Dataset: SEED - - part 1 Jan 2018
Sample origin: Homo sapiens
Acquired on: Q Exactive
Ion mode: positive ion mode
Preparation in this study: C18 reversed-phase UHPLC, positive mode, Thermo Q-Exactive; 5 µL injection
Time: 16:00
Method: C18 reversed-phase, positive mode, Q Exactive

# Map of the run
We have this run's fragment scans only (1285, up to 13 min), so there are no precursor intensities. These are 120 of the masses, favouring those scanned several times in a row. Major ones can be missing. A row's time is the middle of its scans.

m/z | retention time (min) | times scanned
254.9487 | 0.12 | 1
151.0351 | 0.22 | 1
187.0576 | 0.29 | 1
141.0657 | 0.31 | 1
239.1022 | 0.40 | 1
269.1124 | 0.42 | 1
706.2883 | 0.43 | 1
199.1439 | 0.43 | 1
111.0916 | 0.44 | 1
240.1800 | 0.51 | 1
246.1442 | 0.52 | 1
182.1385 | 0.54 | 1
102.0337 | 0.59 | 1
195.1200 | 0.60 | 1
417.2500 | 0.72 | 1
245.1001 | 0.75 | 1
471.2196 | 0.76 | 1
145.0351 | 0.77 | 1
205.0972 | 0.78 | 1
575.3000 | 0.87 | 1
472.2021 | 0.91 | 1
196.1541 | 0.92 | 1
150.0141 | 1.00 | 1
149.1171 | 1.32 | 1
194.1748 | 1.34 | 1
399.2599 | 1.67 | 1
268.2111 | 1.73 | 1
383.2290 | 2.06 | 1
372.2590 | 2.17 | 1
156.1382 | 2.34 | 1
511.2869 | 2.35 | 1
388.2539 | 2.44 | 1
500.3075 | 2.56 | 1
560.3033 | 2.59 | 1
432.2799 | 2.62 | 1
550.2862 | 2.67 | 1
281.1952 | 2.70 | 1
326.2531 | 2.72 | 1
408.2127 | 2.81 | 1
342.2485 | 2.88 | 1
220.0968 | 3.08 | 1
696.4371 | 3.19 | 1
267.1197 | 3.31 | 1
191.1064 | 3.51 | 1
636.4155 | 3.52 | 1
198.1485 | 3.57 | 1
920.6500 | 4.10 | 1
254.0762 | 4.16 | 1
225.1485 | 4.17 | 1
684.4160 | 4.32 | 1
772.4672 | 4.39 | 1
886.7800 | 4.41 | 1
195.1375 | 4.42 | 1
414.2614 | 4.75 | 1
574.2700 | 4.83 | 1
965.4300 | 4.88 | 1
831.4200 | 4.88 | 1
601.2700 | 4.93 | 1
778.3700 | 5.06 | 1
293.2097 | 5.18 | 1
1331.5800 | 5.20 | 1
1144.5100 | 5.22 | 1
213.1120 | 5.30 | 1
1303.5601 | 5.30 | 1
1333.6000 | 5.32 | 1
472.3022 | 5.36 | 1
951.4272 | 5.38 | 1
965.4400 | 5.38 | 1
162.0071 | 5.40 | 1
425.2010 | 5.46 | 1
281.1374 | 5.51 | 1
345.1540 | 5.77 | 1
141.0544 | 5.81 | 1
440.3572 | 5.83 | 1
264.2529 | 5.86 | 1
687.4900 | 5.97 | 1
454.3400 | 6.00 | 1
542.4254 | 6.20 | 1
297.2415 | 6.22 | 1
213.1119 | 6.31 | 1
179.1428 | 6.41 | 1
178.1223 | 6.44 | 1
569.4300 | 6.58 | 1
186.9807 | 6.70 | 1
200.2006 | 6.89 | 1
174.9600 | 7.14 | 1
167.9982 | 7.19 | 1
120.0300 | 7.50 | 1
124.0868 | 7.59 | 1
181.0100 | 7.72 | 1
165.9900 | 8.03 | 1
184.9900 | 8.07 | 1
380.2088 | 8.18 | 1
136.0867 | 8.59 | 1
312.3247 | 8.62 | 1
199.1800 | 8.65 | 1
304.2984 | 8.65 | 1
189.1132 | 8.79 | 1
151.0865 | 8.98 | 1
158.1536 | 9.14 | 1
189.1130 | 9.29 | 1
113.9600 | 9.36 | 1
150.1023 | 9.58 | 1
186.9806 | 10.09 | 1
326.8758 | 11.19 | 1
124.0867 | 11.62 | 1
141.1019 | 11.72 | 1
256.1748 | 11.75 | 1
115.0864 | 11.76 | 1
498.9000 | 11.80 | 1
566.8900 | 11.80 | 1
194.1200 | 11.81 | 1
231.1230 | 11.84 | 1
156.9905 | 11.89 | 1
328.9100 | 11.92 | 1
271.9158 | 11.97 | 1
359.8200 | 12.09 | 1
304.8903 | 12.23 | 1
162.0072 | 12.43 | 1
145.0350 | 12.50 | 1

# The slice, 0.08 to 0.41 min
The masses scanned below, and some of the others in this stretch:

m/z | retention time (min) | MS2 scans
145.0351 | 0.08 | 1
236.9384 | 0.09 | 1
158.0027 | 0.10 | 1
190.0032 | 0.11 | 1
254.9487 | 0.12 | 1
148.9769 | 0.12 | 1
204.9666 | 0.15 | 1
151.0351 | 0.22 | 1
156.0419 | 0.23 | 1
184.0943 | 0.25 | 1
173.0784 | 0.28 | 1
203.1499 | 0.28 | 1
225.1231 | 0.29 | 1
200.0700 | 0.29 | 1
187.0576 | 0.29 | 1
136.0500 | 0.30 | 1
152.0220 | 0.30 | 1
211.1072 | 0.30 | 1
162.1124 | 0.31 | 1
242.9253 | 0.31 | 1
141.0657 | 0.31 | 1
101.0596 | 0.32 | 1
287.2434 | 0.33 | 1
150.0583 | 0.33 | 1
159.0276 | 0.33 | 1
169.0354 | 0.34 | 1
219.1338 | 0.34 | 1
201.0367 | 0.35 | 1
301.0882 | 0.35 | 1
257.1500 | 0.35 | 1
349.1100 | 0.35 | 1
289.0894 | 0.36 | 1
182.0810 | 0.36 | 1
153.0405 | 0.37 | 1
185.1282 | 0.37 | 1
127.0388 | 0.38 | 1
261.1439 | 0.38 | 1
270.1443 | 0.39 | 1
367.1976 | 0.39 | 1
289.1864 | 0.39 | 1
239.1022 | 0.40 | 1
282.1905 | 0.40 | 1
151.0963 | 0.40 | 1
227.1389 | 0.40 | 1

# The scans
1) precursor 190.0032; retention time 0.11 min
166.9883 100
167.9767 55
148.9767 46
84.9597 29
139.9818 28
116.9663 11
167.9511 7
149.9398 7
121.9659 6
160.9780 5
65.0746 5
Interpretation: Likely inorganic or metal-containing ion. Confidence 0.80.

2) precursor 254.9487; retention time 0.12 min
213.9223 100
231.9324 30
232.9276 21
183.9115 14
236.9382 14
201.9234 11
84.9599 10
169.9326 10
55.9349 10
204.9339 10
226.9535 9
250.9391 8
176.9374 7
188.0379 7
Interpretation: Likely inorganic or metal-containing ion. Confidence 0.80.

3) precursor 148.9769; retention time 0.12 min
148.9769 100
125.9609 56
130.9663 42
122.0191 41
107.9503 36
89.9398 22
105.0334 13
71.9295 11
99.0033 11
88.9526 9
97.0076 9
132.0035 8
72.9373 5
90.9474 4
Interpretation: Likely inorganic or metal-containing ion. Confidence 0.80.

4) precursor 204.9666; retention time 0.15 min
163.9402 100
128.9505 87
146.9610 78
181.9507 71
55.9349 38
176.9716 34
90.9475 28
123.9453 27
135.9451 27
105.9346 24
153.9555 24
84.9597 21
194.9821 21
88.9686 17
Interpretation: Likely inorganic or metal-containing ion. Confidence 0.80.

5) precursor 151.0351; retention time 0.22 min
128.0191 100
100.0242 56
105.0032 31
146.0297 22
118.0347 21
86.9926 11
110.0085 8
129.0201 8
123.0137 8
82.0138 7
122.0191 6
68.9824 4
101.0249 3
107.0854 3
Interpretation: Likely magnesium adduct ion: MgC5H7N2O2+. Confidence 0.79.

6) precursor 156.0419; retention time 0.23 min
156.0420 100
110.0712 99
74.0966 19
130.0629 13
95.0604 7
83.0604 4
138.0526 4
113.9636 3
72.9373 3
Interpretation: Unknown.

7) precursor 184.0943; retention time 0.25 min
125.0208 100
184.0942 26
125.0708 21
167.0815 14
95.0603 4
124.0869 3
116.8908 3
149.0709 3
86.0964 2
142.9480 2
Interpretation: Tentatively Carnitine, C[N+](C)(C)CC(O)CC(=O)O (C7H15NO3, [M+Na]+). Confidence 0.66.
Ranked candidates:
66% Carnitine, C[N+](C)(C)CC(O)CC(=O)O as [M+Na]+
3% C[N+](C)(C)C(CO)CC(=O)[O-] as [M+Na]+ (in silico)
31% not listed
Assigned peaks:
125.0208 C4H6NaO3+
184.0942 C7H15NNaO3+ (precursor)

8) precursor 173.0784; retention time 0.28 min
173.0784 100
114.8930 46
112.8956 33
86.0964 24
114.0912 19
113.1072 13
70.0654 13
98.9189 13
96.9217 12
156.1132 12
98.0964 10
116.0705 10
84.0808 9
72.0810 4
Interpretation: Low-mass fragments fit 116.0705 C5H10NO2+, 70.0654 C4H8N+. Commonly read as 70.0654 (proline immonium), though other structures fit.

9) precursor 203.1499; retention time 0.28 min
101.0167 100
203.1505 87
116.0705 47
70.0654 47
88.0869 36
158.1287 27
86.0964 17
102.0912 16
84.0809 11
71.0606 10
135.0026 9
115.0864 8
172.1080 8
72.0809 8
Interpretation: Ion C8H19N4O2+, likely [M+H]+ of C8H18N4O2; structure open. Confidence 0.94. Class: Carboxylic acids and derivatives.
Ranked candidates for C8H18N4O2 [M+H]+:
28% Symmetric dimethylarginine, CN=C(NC)NCCCC(N)C(=O)O
72% not listed
Assigned peaks:
70.0654 C4H8N+
71.0606 C3H7N2+
72.0809 C4H10N+
84.0809 C5H10N+
86.0964 C5H12N+
88.0869 C3H10N3+
102.0912 C5H12NO+
115.0864 C5H11N2O+
116.0705 C5H10NO2+
158.1287 C7H16N3O+
172.1080 C7H14N3O2+
203.1505 C8H19N4O2+ (precursor)

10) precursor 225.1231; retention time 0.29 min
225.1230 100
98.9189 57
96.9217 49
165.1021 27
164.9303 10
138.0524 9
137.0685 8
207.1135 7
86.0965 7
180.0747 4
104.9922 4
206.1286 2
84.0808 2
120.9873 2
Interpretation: Tentative composition C11H17N2O3+.

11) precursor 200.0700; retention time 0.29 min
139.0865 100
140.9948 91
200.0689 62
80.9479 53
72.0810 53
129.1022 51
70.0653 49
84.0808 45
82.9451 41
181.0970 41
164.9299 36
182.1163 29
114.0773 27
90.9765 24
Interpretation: Low-mass fragments fit 139.0865 C7H11N2O+, 72.0810 C4H10N+, 70.0653 C4H8N+. Commonly read as 70.0653 (proline immonium), though other structures fit.

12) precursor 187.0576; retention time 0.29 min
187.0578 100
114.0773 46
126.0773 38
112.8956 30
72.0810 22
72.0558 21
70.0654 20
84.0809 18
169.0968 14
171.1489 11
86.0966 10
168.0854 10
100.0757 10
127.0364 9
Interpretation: Precursor loses C2H4O2 to 127.0364. Low-mass fragments fit 72.0558 C2H6N3+.

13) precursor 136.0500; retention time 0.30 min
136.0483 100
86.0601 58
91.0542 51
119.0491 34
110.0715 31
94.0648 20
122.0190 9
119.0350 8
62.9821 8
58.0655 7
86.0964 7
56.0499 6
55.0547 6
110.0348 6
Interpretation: Low-mass fragments fit 110.0348 C4H4N3O+, 91.0542 C7H7+, 58.0655 C3H8N+, 56.0499 C3H6N+. Commonly read as 91.0542 (benzyl or tropylium), though other structures fit.

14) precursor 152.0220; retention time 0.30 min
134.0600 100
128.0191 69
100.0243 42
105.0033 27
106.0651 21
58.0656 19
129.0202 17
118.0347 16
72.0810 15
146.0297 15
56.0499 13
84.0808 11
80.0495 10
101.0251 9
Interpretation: Precursor loses H2S to 118.0347.

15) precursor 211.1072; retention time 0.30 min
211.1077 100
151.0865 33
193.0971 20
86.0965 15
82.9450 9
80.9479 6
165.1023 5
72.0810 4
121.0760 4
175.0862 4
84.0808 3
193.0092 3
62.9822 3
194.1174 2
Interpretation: Composition C10H15N2O3+; not identified further. Confidence 0.98.
Assigned peaks:
72.0810 C4H10N+
84.0808 C5H10N+
86.0965 C5H12N+
121.0760 C7H9N2+
151.0865 C8H11N2O+
165.1023 C9H13N2O+
175.0862 C10H11N2O+
193.0971 C10H13N2O2+
211.1077 C10H15N2O3+ (precursor)

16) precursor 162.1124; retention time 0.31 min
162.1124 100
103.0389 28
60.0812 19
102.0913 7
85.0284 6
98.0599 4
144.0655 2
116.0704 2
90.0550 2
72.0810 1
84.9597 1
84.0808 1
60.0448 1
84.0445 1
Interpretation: Elutes with scan 7, and together they fit one molecule, C7H15NO3, as [M+Na]+ there and [M+H]+ here. So this ion is probably C7H16NO3+.
Assigned peaks:
60.0812 C3H10N+
72.0810 C4H10N+
84.0808 C5H10N+
85.0284 C4H5O2+
90.0550 C3H8NO2+
98.0599 C5H8NO+
102.0913 C5H12NO+
103.0389 C4H7O3+
116.0704 C5H10NO2+
162.1124 C7H16NO3+ (precursor)

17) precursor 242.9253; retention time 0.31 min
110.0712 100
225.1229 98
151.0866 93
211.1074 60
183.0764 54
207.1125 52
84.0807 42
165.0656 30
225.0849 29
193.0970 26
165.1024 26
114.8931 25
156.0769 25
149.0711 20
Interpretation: Likely inorganic or metal-containing ion. This scan alone may not settle the call. Confidence 0.78.

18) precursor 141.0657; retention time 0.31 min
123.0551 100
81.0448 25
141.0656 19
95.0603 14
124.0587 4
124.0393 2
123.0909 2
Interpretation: Tentatively imidazole propionate, O=C(O)CCc1c[nH]cn1 (C6H8N2O2, [M+H]+). Confidence 0.53. Class: Azoles.
Ranked candidates for C6H8N2O2 [M+H]+:
53% imidazole propionate, O=C(O)CCc1c[nH]cn1
5% 2-(1,2-dihydropyrazin-2-yl)acetic acid, O=C(O)CC1C=NC=CN1
42% not listed
Assigned peaks:
81.0448 C4H5N2+
95.0603 C5H7N2+
123.0551 C6H7N2O+
141.0656 C6H9N2O2+ (precursor)

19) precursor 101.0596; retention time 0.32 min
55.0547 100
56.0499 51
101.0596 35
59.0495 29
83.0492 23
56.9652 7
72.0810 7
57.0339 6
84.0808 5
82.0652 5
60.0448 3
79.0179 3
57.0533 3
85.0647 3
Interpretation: Ion C5H9O2+, likely [M+H]+ of C5H8O2; structure open. Confidence 0.98.
Ranked candidates for C5H8O2 [M+H]+:
49% 5-valerolactone, O=C1CCCCO1
5% 4-pentenoic acid, C=CCCC(=O)O
5% Gamma-Valerolactone, CC1CCC(=O)O1
3% Glutaraldehyde, O=CCCCC=O
38% not listed
Assigned peaks:
55.0547 C4H7+
57.0339 C3H5O+
59.0495 C3H7O+
83.0492 C5H7O+
101.0596 C5H9O2+ (precursor)

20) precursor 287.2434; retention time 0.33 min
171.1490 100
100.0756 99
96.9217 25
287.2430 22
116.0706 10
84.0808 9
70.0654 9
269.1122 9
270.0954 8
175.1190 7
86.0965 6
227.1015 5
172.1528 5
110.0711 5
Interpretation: Tentatively N1,N12-Diacetylspermine, CC(=O)NCCCNCCCCNCCCNC(C)=O (C14H30N4O2, [M+H]+). Confidence 0.70. Class: Carboximidic acids and derivatives.
Ranked candidates for C14H30N4O2 [M+H]+:
70% N1,N12-Diacetylspermine, CC(=O)NCCCNCCCCNCCCNC(C)=O
30% not listed
Assigned peaks:
70.0654 C4H8N+
84.0808 C5H10N+
86.0965 C5H12N+
100.0756 C5H10NO+
110.0711 C5H8N3+
116.0706 C5H10NO2+
171.1490 C9H19N2O+
175.1190 C6H15N4O2+
287.2430 C14H31N4O2+ (precursor)

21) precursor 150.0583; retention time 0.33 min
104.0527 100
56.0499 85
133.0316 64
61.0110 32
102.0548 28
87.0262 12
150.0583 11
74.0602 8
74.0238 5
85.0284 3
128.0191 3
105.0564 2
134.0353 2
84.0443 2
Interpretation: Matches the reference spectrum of Methionine. Formula C5H11NO2S, ion [M+H]+, structure CSCCC(N)C(=O)O.
Assigned peaks:
56.0499 C3H6N+
61.0110 C2H5S+
74.0238 C2H4NO2+
74.0602 C3H8NO+
84.0443 C4H6NO+
85.0284 C4H5O2+
87.0262 C4H7S+
102.0548 C4H8NO2+
104.0527 C4H10NS+
133.0316 C5H9O2S+
150.0583 C5H12NO2S+ (precursor)

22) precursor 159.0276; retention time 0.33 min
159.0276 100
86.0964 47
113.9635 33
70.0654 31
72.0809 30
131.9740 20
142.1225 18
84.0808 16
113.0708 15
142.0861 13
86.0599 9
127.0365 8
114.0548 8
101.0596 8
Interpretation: Not annotated.

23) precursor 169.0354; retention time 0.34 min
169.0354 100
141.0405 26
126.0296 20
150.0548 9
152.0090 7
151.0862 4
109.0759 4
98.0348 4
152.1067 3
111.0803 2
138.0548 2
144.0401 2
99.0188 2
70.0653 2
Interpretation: Tentatively Uric acid, O=c1[nH]c(=O)c2[nH]c(O)nc2[nH]1 (C5H4N4O3, [M+H]+). Confidence 0.57. Class: Imidazopyrimidines. This scan alone may not settle the call.
Ranked candidates for C5H4N4O3 [M+H]+:
57% Uric acid, O=c1[nH]c(=O)c2[nH]c(O)nc2[nH]1
11% 2,4-dihydro-1H-pyrazolo[4,3-d]pyrimidine-3,5,7-trione, O=c1[nH]c(=O)c2[nH][nH]c(=O)c2[nH]1
4% 3-hydroxy-7,9-dihydropurine-2,8-dione, O=c1[nH]c2cnc(=O)n(O)c2[nH]1
3% (2,4,6-trioxo-1,3-diazinan-5-yl)cyanamide, N#CNC1C(=O)NC(=O)NC1=O
25% not listed
Assigned peaks:
98.0348 C3H4N3O+
99.0188 C3H3N2O2+
126.0296 C4H4N3O2+
141.0405 C4H5N4O2+
169.0354 C5H5N4O3+ (precursor)

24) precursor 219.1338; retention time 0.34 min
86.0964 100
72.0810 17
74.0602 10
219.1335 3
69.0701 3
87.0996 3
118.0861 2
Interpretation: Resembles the [M+H]+ spectrum of gamma-Glutamyl-2-aminobutyric acid (CCC(NC(=O)CCC(N)C(=O)O)C(=O)O, m/z 233.1132); the precursor differs by +H2 -O. Formula C9H18N2O4, [M+H]+. Suggests a carbonyl reduced to CH2.
Assigned peaks:
69.0701 C5H9+
72.0810 C4H10N+
74.0602 C3H8NO+
86.0964 C5H12N+
118.0861 C5H12NO2+
219.1335 C9H19N2O4+ (precursor)

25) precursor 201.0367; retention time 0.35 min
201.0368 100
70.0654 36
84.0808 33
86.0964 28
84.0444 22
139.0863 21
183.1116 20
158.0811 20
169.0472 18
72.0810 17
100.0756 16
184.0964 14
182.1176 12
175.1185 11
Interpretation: No annotation.

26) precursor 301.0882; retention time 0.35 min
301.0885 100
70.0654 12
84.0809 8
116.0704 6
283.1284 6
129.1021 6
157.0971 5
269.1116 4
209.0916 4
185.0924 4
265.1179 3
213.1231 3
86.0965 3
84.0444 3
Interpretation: Low-mass fragments fit 86.0965 C5H12N+, 84.0809 C5H10N+, 84.0444 C4H6NO+, 70.0654 C4H8N+. Commonly read as 86.0965 (leucine or isoleucine immonium), 84.0809 (lysine or pipecolate immonium), 84.0444 (glutamate or glutamine fragment), though other structures fit.

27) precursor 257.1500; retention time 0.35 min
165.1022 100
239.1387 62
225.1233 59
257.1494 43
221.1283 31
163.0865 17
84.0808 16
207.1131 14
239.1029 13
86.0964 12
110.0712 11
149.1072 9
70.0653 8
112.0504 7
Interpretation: Ion C12H21N2O4+, likely [M+H]+ of C12H20N2O4; structure open. Confidence 0.84.
Assigned peaks:
70.0653 C4H8N+
84.0808 C5H10N+
86.0964 C5H12N+
149.1072 C9H13N2+
163.0865 C9H11N2O+
165.1022 C9H13N2O+
207.1131 C11H15N2O2+
221.1283 C12H17N2O2+
225.1233 C11H17N2O3+
239.1387 C12H19N2O3+
257.1494 C12H21N2O4+ (precursor)

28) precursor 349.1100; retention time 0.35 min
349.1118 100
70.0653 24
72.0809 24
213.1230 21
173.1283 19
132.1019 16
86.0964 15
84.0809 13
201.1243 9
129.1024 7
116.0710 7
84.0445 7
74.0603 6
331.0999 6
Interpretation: Precursor loses H2O to 331.0999. Low-mass fragments fit 132.1019 C6H14NO2+, 129.1024 C6H13N2O+, 116.0710 C5H10NO2+, 86.0964 C5H12N+, 84.0809 C5H10N+, 84.0445 C4H6NO+, 74.0603 C3H8NO+, 72.0809 C4H10N+, 70.0653 C4H8N+. Commonly read as 86.0964 (leucine or isoleucine immonium), 84.0809 (lysine or pipecolate immonium), 84.0445 (glutamate or glutamine fragment), though other structures fit.

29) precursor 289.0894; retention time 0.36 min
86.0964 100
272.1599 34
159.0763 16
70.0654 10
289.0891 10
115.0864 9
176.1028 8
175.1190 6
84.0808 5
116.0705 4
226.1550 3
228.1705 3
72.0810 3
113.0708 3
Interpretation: Low-mass fragments fit 159.0763 C6H11N2O3+, 115.0864 C5H11N2O+, 86.0964 C5H12N+, 70.0654 C4H8N+. Commonly read as 86.0964 (leucine or isoleucine immonium), though other structures fit.

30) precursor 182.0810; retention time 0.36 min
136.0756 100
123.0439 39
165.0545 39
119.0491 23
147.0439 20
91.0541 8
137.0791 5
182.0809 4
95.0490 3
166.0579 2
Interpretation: [M+H]+, C9H11NO3, NC(Cc1ccc(O)cc1)C(=O)O, Tyrosine [level 2] No standard was run, so an isomer is possible.
Assigned peaks:
91.0541 C7H7+
95.0490 C6H7O+
119.0491 C8H7O+
123.0439 C7H7O2+
136.0756 C8H10NO+
147.0439 C9H7O2+
165.0545 C9H9O3+
182.0809 C9H12NO3+ (precursor)

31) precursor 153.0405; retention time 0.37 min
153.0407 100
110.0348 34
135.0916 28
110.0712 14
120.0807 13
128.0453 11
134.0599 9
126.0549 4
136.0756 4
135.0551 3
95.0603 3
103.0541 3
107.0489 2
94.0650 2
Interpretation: Ion C5H5N4O2+, likely [M+H]+ of C5H4N4O2; structure open.

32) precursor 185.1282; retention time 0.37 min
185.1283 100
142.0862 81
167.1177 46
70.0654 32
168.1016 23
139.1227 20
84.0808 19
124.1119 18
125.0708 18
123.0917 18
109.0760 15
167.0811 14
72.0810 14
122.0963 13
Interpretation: Composition C9H17N2O2+; not identified further. Confidence 0.96.
Assigned peaks:
70.0654 C4H8N+
72.0810 C4H10N+
84.0808 C5H10N+
109.0760 C6H9N2+
122.0963 C8H12N+
123.0917 C7H11N2+
124.1119 C8H14N+
125.0708 C6H9N2O+
139.1227 C8H15N2+
142.0862 C7H12NO2+
167.1177 C9H15N2O+
168.1016 C9H14NO2+
185.1283 C9H17N2O2+ (precursor)

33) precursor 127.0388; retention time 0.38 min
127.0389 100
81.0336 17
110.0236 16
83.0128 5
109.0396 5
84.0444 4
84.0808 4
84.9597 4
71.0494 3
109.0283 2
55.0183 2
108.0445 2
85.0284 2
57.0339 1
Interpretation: Precursor loses H2O to 109.0283, CH2O2 to 81.0336. Low-mass fragments fit 109.0283 C6H5O2+, 85.0284 C4H5O2+, 83.0128 C4H3O2+, 81.0336 C5H5O+, 71.0494 C4H7O+, 57.0339 C3H5O+, 55.0183 C3H3O+.

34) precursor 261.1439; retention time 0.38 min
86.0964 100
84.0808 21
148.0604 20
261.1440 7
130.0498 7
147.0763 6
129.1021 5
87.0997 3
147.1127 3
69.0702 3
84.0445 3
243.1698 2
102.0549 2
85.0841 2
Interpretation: Leu-Glu, C11H20N2O5, [M+H]+, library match (level 2). SMILES CC(C)CC(N)C(=O)NC(CCC(=O)O)C(=O)O Stereochemistry is not determined. Belongs to Carboxylic acids and derivatives.
Assigned peaks:
69.0702 C5H9+
84.0445 C4H6NO+
84.0808 C5H10N+
86.0964 C5H12N+
102.0549 C4H8NO2+
129.1021 C6H13N2O+
130.0498 C5H8NO3+
147.0763 C5H11N2O3+
147.1127 C6H15N2O2+
148.0604 C5H10NO4+
261.1440 C11H21N2O5+ (precursor)

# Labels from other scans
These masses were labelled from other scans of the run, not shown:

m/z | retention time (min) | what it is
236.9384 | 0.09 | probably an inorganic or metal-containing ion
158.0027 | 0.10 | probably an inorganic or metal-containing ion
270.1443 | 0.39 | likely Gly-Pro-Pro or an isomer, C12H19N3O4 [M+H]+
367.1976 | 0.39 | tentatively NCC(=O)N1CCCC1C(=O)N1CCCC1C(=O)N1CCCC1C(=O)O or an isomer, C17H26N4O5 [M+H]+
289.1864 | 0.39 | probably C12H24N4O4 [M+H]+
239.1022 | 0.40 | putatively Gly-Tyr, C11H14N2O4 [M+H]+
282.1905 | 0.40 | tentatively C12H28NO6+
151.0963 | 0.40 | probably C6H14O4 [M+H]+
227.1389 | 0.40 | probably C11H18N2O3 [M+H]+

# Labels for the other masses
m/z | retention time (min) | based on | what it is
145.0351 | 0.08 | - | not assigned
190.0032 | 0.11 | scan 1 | probably an inorganic or metal-containing ion
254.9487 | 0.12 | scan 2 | probably an inorganic or metal-containing ion
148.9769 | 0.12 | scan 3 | probably an inorganic or metal-containing ion
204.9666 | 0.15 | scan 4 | probably an inorganic or metal-containing ion
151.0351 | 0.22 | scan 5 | probably a magnesium adduct ion
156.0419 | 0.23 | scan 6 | not assigned
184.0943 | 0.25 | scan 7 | tentatively Carnitine, C7H15NO3 [M+Na]+
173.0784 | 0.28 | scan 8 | not assigned
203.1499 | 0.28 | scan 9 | probably C8H18N4O2 [M+H]+
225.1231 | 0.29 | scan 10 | tentatively C11H17N2O3+
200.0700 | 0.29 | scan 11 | not assigned
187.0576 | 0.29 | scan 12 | not assigned
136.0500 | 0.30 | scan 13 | not assigned
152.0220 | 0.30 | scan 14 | not assigned
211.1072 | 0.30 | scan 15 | C10H15N2O3+
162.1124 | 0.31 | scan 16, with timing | probably [M+H]+ of the molecule that gives 184.0943 (tentatively Carnitine)
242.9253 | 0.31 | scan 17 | probably an inorganic or metal-containing ion
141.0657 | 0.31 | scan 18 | tentatively imidazole propionate, C6H8N2O2 [M+H]+
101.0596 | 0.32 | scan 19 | probably C5H8O2 [M+H]+
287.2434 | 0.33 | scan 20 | tentatively N1,N12-Diacetylspermine, C14H30N4O2 [M+H]+
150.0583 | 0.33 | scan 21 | putatively Methionine, C5H11NO2S [M+H]+
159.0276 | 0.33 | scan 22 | not assigned
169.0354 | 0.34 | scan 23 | tentatively Uric acid, C5H4N4O3 [M+H]+
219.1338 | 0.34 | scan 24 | probably C9H18N2O4 [M+H]+
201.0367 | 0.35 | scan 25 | not assigned
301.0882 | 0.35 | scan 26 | not assigned
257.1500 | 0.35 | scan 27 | probably C12H20N2O4 [M+H]+
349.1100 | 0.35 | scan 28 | not assigned
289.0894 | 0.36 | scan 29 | not assigned
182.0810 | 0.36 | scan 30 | putatively Tyrosine, C9H11NO3 [M+H]+
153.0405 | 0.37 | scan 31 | probably C5H4N4O2 [M+H]+
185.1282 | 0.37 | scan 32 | C9H17N2O2+
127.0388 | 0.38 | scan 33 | not assigned
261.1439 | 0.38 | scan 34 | putatively Leu-Glu or an isomer, C11H20N2O5 [M+H]+

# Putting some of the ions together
- At 0.25 min, 2 masses probably come from one molecule, tentatively Carnitine (C7H15NO3): 184.0943 [M+Na]+ and 162.1124 [M+H]+.